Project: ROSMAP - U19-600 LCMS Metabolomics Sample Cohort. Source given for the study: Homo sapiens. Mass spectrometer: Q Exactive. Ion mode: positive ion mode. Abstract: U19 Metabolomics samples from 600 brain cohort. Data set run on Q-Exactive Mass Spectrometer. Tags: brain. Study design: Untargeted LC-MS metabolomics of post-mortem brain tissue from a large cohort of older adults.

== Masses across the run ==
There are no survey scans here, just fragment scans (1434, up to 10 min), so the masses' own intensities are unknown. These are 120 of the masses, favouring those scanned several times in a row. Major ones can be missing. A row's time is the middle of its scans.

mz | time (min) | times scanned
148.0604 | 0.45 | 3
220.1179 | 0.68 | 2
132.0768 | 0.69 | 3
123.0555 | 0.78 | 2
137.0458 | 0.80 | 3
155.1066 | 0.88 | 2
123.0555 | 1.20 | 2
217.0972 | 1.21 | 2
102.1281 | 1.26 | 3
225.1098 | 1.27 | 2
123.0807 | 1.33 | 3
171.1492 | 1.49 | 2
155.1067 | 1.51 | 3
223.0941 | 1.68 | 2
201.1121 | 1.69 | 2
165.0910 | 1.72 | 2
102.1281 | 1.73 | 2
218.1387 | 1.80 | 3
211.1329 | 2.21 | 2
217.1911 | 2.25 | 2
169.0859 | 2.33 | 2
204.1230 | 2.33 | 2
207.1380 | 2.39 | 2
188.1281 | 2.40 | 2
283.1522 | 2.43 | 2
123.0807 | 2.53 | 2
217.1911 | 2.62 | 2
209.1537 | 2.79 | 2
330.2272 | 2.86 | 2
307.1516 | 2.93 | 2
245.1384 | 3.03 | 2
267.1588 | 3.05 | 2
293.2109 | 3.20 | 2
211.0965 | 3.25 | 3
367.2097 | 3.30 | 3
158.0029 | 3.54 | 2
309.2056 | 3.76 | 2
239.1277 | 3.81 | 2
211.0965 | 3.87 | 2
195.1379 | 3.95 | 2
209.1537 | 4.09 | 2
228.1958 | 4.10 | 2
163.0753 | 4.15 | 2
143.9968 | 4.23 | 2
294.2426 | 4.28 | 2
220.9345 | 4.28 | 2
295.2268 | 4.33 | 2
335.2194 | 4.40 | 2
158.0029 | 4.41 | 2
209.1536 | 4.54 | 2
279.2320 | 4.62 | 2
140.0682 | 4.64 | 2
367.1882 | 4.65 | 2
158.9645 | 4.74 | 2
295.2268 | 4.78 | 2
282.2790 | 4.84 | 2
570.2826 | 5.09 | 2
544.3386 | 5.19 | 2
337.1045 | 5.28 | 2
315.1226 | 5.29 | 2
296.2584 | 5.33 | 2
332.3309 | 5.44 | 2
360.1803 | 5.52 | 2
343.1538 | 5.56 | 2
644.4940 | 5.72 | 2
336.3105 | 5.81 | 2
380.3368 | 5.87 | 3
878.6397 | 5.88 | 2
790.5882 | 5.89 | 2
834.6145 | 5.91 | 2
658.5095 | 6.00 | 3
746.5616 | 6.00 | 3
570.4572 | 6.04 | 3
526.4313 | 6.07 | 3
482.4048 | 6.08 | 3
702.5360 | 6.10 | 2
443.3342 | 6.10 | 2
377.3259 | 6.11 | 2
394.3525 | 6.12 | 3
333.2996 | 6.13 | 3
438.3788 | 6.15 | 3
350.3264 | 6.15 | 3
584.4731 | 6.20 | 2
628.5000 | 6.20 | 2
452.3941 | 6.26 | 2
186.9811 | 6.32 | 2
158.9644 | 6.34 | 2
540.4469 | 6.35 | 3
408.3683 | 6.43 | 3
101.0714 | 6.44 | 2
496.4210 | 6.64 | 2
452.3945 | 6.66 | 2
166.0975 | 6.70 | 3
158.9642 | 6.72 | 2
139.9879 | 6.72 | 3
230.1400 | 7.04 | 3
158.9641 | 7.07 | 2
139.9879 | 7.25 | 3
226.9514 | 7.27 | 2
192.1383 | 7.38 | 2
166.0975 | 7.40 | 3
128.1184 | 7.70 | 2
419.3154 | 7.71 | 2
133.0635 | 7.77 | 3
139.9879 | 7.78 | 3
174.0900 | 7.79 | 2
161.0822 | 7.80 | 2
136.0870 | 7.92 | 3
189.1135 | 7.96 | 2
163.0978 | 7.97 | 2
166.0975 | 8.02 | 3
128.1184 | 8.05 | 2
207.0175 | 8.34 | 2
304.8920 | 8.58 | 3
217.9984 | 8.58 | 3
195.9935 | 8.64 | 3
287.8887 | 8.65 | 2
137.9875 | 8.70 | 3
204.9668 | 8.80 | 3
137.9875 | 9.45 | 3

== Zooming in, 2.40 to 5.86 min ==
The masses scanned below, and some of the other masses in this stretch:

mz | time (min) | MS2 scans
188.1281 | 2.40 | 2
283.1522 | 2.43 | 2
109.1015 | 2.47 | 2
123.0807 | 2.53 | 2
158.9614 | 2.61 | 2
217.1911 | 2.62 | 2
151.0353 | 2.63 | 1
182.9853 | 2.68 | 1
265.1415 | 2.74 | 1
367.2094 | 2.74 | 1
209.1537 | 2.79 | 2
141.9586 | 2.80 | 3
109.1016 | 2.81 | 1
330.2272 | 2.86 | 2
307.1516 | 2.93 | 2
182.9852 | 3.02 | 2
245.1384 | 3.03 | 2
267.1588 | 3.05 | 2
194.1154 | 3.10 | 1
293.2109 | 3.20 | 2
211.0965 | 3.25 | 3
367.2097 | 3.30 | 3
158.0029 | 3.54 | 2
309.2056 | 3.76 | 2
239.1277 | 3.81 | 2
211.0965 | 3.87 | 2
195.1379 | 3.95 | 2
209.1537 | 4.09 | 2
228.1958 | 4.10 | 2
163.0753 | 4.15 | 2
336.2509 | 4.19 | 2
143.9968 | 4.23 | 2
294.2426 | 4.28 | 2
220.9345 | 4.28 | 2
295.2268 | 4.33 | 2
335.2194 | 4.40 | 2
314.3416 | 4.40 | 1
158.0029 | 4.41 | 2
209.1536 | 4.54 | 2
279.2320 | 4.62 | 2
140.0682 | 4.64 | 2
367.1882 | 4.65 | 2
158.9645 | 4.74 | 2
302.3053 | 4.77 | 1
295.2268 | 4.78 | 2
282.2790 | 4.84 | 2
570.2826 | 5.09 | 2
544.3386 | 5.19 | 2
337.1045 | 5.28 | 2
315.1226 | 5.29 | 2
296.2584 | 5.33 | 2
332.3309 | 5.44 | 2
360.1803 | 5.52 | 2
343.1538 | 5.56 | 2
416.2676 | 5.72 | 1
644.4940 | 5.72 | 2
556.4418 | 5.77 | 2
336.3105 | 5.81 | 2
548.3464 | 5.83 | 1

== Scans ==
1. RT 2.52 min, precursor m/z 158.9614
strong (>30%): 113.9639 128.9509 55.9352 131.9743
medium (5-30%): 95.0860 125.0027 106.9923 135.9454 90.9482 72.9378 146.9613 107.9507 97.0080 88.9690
Reads as salt cluster ion.

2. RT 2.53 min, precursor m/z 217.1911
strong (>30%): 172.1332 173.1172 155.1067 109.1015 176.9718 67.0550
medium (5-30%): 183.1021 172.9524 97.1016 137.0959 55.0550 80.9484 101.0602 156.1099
Losses from the precursor: C2H7N to 172.1332. Best ion formula, uncertain: C11H25N2O2+. This ion alone may not settle the call. Much of the strong signal is not assigned to this ion.

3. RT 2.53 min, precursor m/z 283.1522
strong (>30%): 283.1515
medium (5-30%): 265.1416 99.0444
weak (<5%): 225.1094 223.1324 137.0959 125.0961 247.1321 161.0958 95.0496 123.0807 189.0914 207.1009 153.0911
Losses from the precursor: H2O to 265.1416, 2 H2O to 247.1321, C2H4O2 to 223.1324. Likely formula C13H24O5 ([M+Na]+, ion C13H24NaO5+). This scan alone may not settle the call.

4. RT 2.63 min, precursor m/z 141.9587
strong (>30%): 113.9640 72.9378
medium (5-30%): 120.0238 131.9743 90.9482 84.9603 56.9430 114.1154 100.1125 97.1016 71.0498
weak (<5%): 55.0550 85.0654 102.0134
Reads as inorganic or metal-containing ion.

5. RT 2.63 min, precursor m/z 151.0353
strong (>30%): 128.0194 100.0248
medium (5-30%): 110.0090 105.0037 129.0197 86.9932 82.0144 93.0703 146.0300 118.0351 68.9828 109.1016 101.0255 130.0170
Probably not a sample metabolite as such: magnesium adduct ion, MgC5H7N2O2+.

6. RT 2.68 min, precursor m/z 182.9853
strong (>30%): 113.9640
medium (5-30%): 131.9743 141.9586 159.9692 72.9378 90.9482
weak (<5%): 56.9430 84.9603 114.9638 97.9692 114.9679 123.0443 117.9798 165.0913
Reads as inorganic or metal-containing ion.

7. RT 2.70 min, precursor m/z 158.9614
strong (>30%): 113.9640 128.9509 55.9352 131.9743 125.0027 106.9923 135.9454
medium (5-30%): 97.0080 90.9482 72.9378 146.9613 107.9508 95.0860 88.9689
Reads as salt cluster ion.

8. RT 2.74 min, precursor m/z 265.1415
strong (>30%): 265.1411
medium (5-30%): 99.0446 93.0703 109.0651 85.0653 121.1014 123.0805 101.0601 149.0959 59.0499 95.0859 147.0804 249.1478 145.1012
Best ion formula, uncertain: C13H22NaO4+. This ion alone may not settle the call.

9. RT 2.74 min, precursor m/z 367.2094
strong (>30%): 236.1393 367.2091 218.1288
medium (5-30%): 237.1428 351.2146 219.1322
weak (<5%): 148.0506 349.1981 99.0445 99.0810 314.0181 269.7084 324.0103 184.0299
Tentatively delta14-9-PhytoF, CCC(O)C=CC(O)C1CC(O)C(CCCCCCCC(=O)O)O1 or a related isomer (C18H32O6, [M+Na]+). This scan alone may not settle the call.
Possible structures for C18H32O6 [M+Na]+ (probability):
delta14-9-PhytoF, CCC(O)C=CC(O)C1CC(O)C(CCCCCCCC(=O)O)O1 (12%)
delta10-13-PhytoF, CCC1OC(C(O)C=CC(O)CCCCCCCC(=O)O)CC1O (5%)
delta14-10-PhytoF, CCC(O)C=CC1OC(C(O)CCCCCCCC(=O)O)CC1O (5%)
FA 18:2+4O, CCC(O)C1CC(O)C(C=CC(O)CCCCCCCC(=O)O)O1 (5%)
CCC(O)C1CC(O)C(CC=CCC(O)CCCCCC(=O)O)O1 (4%)
something else (69%)

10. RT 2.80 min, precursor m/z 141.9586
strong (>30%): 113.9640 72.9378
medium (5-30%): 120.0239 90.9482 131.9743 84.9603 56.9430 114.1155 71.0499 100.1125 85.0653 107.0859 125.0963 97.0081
Reads as inorganic or metal-containing ion.

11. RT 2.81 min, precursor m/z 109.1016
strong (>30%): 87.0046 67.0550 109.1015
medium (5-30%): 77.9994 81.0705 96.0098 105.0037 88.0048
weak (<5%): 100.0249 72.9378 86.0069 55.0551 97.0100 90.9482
Losses from the precursor: C2H4 to 81.0705, C3H6 to 67.0550. Composition C8H13+; not identified further. This scan alone may not settle the call. Much of the strong signal is not assigned to this ion.

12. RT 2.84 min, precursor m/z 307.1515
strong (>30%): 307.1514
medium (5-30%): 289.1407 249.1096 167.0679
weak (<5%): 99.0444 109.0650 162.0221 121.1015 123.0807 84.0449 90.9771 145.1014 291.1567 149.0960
Losses from the precursor: H2O to 289.1407. Fragment formulas: 289.1407 C15H22NaO4+, 249.1096 C12H18NaO4+. Best ion formula, uncertain: C15H24NaO5+.

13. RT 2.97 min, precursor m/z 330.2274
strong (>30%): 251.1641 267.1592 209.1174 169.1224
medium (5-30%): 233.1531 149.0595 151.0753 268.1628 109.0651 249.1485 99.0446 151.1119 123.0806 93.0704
Likely formula C17H28O5 ([M+NH4]+, ion C17H32NO5+).
Possible structures for C17H28O5 [M+NH4]+ (probability):
Arteether, CCOC1OC2OC3(C)CCC4C(C)CCC(C1C)C24OO3 (22%)
something else (78%)

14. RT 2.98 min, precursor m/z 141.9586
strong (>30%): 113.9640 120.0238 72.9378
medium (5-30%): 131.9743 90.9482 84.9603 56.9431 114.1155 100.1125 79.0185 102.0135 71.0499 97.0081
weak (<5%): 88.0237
Reads as inorganic or metal-containing ion.

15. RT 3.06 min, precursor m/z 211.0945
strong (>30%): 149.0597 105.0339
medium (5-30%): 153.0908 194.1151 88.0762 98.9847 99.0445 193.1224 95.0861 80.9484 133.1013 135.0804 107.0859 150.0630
Best ion formula, uncertain: C9H16NaO4+. This scan alone may not settle the call.

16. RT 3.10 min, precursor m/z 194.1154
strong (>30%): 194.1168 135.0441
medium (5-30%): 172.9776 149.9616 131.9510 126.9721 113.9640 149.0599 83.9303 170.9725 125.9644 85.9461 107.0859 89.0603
Reads as inorganic or metal-containing ion. This scan alone may not settle the call.

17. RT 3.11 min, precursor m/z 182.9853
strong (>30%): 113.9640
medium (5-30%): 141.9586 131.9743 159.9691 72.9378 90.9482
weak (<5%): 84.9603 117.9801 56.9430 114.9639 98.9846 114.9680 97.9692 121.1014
Reads as inorganic or metal-containing ion.

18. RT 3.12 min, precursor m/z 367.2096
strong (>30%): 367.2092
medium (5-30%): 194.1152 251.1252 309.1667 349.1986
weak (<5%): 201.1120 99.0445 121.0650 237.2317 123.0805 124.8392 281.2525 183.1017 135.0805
Best ion formula, uncertain: C18H32NaO6+. This scan alone may not settle the call.

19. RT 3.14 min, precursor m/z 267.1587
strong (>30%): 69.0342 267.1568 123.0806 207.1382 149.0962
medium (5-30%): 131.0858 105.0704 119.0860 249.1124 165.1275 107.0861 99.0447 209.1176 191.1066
Losses from the precursor: C2H4O2 to 207.1382. By mass alone: 149.0962 C10H13O+, 131.0858 C10H11+, 123.0806 C8H11O+, 119.0860 C9H11+, 105.0704 C8H9+. No confident formula. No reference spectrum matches.

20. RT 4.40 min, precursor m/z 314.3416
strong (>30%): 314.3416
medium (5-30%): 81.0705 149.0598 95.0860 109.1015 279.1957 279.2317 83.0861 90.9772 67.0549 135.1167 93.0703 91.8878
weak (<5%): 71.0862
Composition C20H44NO+; not identified further. This scan alone may not settle the call.

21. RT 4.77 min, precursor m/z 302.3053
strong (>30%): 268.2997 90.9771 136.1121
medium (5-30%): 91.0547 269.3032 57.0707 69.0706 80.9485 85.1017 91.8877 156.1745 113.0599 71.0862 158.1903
Composition C18H40NO2+; not identified further.

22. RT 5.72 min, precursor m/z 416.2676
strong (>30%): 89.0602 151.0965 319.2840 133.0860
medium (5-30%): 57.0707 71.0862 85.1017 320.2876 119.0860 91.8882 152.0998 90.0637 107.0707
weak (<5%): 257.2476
Peaks explained: 151.0965 C6H15O4+, 133.0860 C6H13O3+, 89.0602 C4H9O2+. Tentatively 2-[2-(2-dodecoxyethoxy)ethoxy]ethyl hydrogen sulfate, CCCCCCCCCCCCOCCOCCOCCOS(=O)(=O)O or a related isomer (C18H38O7S, [M+NH4]+). Class: Organic sulfuric acids and derivatives.

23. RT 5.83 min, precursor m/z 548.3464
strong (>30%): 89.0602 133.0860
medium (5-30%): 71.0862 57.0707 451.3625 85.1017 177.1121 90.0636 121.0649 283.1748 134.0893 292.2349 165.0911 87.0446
Tentatively CCCCCCCCCCCCOCCOCCOCCOCCOCCOCCOS(=O)(=O)O or a related isomer (C24H50O10S, [M+NH4]+). Class: Organic sulfuric acids and derivatives.

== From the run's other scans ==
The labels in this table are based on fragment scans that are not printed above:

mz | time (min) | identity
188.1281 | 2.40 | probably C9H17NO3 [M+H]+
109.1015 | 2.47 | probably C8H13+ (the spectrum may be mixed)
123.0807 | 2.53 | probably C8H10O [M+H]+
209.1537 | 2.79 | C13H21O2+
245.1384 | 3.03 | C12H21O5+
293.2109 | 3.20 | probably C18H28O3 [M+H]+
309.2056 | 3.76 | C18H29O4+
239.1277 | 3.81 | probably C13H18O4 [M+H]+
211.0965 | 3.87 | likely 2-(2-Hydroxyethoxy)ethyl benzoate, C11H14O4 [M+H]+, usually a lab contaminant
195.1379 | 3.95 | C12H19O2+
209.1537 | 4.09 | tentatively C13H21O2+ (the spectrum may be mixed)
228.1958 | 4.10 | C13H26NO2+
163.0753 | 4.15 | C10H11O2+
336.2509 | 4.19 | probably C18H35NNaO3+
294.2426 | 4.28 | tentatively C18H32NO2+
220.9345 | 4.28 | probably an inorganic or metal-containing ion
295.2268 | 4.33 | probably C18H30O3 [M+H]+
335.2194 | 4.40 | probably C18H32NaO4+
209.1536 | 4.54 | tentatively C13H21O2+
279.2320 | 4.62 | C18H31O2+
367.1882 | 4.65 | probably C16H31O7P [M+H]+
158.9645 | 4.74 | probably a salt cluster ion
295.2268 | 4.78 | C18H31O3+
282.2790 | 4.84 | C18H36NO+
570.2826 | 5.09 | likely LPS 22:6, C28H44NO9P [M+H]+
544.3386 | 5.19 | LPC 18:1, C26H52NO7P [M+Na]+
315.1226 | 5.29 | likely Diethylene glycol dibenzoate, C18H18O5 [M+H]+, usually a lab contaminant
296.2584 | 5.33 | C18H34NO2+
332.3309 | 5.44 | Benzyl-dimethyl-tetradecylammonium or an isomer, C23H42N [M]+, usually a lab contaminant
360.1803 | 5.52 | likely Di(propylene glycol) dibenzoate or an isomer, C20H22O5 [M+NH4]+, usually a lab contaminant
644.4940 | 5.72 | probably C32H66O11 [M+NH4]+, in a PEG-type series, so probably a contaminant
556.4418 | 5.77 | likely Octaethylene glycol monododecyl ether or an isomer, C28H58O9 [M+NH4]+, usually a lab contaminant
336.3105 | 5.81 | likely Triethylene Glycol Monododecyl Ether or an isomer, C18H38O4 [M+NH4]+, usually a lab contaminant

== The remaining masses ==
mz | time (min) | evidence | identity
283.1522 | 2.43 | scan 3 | probably C13H24O5 [M+Na]+
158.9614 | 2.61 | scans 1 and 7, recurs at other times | probably a salt cluster ion (perhaps background, or a peak's tail)
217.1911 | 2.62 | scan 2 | tentatively C11H25N2O2+ (the spectrum may be mixed)
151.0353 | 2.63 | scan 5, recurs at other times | probably a magnesium adduct ion (perhaps background, or a peak's tail)
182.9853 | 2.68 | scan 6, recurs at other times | probably an inorganic or metal-containing ion (perhaps background, or a peak's tail)
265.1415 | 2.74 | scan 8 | tentatively C13H22NaO4+
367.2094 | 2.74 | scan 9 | tentatively delta14-9-PhytoF or an isomer, C18H32O6 [M+Na]+
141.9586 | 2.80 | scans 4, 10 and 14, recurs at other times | probably an inorganic or metal-containing ion (perhaps background, or a peak's tail)
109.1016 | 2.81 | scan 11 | probably C8H13+ (the spectrum may be mixed)
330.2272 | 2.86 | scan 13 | probably C17H28O5 [M+NH4]+
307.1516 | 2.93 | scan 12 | tentatively C15H24NaO5+
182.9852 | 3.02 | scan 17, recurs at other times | probably an inorganic or metal-containing ion (perhaps background, or a peak's tail)
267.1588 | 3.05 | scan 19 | unlabelled
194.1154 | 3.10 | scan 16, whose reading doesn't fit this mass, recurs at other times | unlabelled (perhaps background, or a peak's tail)
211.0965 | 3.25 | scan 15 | tentatively C9H16NaO4+
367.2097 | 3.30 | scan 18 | tentatively C18H32NaO6+
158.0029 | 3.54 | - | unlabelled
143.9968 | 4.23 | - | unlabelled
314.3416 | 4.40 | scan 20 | probably C20H44NO+
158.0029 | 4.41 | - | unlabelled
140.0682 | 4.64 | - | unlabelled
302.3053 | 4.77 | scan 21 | probably C18H40NO2+
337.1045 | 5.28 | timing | probably [M+Na]+ of the molecule that gives 315.1226 (likely Diethylene glycol dibenzoate), usually a lab contaminant
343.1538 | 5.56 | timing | probably [M+H]+ of the molecule that gives 360.1803 (likely Di(propylene glycol) dibenzoate or an isomer), usually a lab contaminant
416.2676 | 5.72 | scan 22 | tentatively 2-[2-(2-dodecoxyethoxy)ethoxy]ethyl hydrogen sulfate or an isomer, C18H38O7S [M+NH4]+, usually a lab contaminant
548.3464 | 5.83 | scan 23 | tentatively CCCCCCCCCCCCOCCOCCOCCOCCOCCOCCOS(=O)(=O)O or an isomer, C24H50O10S [M+NH4]+, usually a lab contaminant

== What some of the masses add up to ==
- At 5.29 min, 2 masses probably come from one molecule, likely Diethylene glycol dibenzoate (C18H18O5), usually a lab contaminant: 315.1226 [M+H]+ and 337.1045 [M+Na]+.
- At 5.52 min, 2 masses probably come from one molecule, likely Di(propylene glycol) dibenzoate or an isomer (C20H22O5), usually a lab contaminant: 360.1803 [M+NH4]+ and 343.1538 [M+H]+.